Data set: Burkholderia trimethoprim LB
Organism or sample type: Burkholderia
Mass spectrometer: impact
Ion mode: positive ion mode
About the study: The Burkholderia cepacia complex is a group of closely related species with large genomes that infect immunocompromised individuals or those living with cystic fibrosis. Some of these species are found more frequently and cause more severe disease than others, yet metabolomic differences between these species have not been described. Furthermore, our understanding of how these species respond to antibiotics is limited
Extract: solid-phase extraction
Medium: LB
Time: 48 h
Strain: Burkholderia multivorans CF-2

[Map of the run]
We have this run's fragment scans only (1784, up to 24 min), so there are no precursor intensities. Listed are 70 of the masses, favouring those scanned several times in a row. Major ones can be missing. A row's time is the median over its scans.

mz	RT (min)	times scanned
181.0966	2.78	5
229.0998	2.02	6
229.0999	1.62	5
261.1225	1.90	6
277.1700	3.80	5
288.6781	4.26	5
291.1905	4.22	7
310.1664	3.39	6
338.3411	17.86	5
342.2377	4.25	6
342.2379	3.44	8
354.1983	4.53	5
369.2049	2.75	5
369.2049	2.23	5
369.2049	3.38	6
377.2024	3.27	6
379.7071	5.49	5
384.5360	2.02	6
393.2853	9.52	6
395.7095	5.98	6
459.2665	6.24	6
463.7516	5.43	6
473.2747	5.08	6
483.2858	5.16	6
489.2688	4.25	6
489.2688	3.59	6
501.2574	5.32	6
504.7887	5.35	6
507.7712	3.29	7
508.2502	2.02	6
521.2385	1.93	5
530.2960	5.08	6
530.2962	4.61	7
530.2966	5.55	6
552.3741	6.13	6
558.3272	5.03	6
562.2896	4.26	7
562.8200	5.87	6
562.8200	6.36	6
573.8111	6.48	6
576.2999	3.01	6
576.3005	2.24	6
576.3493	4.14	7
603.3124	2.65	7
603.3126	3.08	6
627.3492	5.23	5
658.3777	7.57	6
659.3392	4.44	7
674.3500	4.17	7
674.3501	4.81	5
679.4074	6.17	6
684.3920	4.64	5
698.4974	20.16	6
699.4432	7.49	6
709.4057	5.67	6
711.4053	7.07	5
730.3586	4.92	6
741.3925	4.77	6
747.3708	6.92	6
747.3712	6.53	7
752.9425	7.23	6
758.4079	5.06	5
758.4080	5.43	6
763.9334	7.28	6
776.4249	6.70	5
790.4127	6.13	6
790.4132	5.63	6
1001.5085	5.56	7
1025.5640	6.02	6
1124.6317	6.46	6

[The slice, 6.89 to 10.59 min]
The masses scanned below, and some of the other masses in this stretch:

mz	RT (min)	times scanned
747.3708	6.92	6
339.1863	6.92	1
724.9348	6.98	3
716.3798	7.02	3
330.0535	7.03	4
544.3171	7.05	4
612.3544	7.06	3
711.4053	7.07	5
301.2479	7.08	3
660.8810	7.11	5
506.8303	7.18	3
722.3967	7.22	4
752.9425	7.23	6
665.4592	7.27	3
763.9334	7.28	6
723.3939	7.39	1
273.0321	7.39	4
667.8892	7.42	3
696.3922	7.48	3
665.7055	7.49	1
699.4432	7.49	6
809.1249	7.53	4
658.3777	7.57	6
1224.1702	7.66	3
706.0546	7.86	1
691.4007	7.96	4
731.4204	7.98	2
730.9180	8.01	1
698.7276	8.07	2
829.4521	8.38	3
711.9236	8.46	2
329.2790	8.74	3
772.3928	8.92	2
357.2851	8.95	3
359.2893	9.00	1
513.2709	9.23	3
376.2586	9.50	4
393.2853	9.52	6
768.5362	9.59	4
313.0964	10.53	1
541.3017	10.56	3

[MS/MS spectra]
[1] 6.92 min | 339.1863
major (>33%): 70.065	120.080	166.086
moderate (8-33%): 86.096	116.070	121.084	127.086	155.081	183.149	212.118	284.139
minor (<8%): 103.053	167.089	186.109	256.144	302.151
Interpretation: Small ions: 127.086 C6H11N2O+, 116.070 C5H10NO2+, 86.096 C5H12N+, 70.065 C4H8N+. Possible markers: 86.096 (leucine or isoleucine immonium), 70.065 (proline immonium). Candidate ion formulas, none certain: C12H27N4O7+ 0.12. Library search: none.

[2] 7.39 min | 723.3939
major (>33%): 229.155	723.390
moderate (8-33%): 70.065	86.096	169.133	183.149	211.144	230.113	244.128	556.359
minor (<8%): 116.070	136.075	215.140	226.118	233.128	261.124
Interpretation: Small ions: 136.075 C8H10NO+, 116.070 C5H10NO2+, 86.096 C5H12N+, 70.065 C4H8N+. Possible markers: 86.096 (leucine or isoleucine immonium), 70.065 (proline immonium). No formula scored well. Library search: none.

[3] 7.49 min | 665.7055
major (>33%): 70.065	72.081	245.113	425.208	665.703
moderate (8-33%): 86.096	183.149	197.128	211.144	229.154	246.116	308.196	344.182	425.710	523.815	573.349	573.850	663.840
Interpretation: Small ions: 86.096 C5H12N+, 72.081 C4H10N+, 70.065 C4H8N+. Possible markers: 86.096 (leucine or isoleucine immonium), 70.065 (proline immonium). No formula scored well. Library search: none.

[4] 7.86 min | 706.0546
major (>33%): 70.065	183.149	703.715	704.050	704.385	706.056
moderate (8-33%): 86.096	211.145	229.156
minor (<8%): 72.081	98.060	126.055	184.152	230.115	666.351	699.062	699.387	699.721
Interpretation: Small ions: 98.060 C5H8NO+, 86.096 C5H12N+, 72.081 C4H10N+, 70.065 C4H8N+. Possible markers: 86.096 (leucine or isoleucine immonium), 70.065 (proline immonium). No formula scored well. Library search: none.

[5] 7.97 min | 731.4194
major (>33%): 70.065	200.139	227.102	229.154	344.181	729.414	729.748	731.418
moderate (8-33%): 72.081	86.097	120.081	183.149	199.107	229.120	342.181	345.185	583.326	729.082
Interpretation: Small ions: 86.097 C5H12N+, 70.065 C4H8N+. Possible markers: 86.097 (leucine or isoleucine immonium), 70.065 (proline immonium). No formula scored well. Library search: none.

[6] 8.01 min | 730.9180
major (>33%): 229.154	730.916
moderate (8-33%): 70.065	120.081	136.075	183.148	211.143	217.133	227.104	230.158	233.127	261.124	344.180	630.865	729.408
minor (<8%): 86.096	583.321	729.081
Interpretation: Small ions: 86.096 C5H12N+, 70.065 C4H8N+. Possible markers: 70.065 (proline immonium). No formula scored well. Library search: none.

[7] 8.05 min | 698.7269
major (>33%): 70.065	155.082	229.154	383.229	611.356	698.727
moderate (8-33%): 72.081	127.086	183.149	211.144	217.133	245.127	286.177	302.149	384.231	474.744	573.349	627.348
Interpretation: Small ions: 155.082 C7H11N2O2+, 127.086 C6H11N2O+, 72.081 C4H10N+, 70.065 C4H8N+. Possible markers: 70.065 (proline immonium). No formula scored well. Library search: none.

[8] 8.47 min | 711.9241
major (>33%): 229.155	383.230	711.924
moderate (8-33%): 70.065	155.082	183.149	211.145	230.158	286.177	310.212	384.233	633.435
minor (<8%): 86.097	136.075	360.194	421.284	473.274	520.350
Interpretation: Small ions: 86.097 C5H12N+, 70.065 C4H8N+. Possible markers: 70.065 (proline immonium). No formula scored well. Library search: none.

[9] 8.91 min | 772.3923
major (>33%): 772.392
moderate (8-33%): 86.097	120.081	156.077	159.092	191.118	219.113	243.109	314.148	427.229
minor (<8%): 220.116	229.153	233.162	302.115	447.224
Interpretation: Small ions: 86.097 C5H12N+. Possible markers: 86.097 (leucine or isoleucine immonium). No formula scored well. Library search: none.

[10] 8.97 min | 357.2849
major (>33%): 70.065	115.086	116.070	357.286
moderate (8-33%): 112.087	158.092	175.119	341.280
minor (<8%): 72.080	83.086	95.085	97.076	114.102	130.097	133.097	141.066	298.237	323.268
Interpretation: Tentative: Arg-C12:0 (C18H36N4O3, [M+H]+), CCCCCCCCCCCC(=O)NC(CCCN=C(N)N)C(=O)O, or a close isomer. The spectrum does not place double bonds or branches. Class: Organic acids and derivatives > Carboxylic acids and derivatives.
Peak formulas, by exact mass: 70.065 = C4H8N+ | 72.080 = C4H10N+ | 83.086 = C6H11+ | 95.085 = C7H11+ | 97.076 = C5H9N2+ | 112.087 = C5H10N3+ | 114.102 = C5H12N3+ | 115.086 = C5H11N2O+ | 116.070 = C5H10NO2+ | 130.097 = C5H12N3O+ | 133.097 = C5H13N2O2+ | 141.066 = C6H9N2O2+ | 158.092 = C6H12N3O2+ | 175.119 = C6H15N4O2+ | 298.237 = C17H32NO3+ | 357.286 = C18H37N4O3+ precursor

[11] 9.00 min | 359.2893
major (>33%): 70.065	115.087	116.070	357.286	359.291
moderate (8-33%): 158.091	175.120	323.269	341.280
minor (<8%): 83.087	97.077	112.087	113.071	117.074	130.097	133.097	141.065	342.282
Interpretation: [M+H]+ of C19H38N2O4; probably 3-hydroxytetradecanoyl ornithine, CCCCCCCCCCCC(O)CC(=O)NC(CCCN)C(=O)O or a near isomer. Estimated probability 0.75. Likely class: Carboxylic acids and derivatives.
Peak formulas, by exact mass: 70.065 = C4H8N+ | 97.077 = C5H9N2+ | 113.071 = C5H9N2O+ | 115.087 = C5H11N2O+ | 116.070 = C5H10NO2+ | 133.097 = C5H13N2O2+ | 141.065 = C6H9N2O2+ | 323.269 = C19H35N2O2+ | 341.280 = C19H37N2O3+

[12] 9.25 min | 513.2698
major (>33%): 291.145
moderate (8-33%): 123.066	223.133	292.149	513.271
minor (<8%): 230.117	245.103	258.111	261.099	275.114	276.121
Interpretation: Small ions: 123.066 C5H7N4+. Candidate ion formulas, none certain: C27H37N4O6+ 0.12. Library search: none.

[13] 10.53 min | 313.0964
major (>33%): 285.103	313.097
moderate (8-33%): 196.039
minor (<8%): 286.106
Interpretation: C20H13N2O2+; most likely C20H12N2O2 as [M+H]+. No structure assigned. Estimated probability 0.85.
Peak formulas, by exact mass: 285.103 = C19H13N2O+ | 313.097 = C20H13N2O2+ precursor
Candidates for C20H12N2O2 [M+H]+, with the chance of each: 0.19 3,4-bis(1H-indol-3-yl)cyclobut-3-ene-1,2-dione, O=c1c(-c2c[nH]c3ccccc23)c(-c2c[nH]c3ccccc23)c1=O | 0.10 1-(1H-indol-3-yl)-9H-carbazole-3,4-dione, O=C1C=C(c2c[nH]c3ccccc23)c2[nH]c3ccccc3c2C1=O | 0.09 Quinacridone, O=c1c2ccccc2[nH]c2cc3c(=O)c4ccccc4[nH]c3cc12 | 0.62 none of these

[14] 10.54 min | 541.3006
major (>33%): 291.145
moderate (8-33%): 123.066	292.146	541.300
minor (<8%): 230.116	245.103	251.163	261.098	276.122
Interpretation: Small ions: 123.066 C5H7N4+. Candidate ion formulas, none certain: C29H41N4O6+ 0.18. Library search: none.

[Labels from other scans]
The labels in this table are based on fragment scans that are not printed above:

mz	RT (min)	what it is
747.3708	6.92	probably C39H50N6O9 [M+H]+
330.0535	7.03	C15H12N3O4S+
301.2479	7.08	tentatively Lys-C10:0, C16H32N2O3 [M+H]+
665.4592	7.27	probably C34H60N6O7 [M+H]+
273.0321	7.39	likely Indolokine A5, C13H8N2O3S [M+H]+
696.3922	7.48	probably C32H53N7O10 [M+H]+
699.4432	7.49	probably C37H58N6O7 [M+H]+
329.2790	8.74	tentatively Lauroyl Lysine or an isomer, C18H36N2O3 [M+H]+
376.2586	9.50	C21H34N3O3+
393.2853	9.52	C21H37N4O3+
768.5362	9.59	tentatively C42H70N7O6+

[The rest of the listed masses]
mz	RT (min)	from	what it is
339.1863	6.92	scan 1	not assigned
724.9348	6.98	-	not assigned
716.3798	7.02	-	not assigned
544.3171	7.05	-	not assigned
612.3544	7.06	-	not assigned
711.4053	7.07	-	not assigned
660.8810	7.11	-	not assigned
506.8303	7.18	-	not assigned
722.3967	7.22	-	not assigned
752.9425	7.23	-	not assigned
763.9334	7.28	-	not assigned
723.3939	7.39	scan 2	not assigned
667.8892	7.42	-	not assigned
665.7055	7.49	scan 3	not assigned
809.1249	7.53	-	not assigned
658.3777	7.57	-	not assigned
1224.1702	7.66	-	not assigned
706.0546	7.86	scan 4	not assigned
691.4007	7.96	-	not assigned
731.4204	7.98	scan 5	not assigned
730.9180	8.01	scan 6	not assigned
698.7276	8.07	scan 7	not assigned
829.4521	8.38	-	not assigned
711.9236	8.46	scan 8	not assigned
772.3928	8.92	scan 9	not assigned
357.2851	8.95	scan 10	tentatively Arg-C12:0 or an isomer, C18H36N4O3 [M+H]+
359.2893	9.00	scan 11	likely 3-hydroxytetradecanoyl ornithine or an isomer, C19H38N2O4 [M+H]+
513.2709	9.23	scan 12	not assigned
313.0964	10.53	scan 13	probably C20H12N2O2 [M+H]+
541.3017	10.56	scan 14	not assigned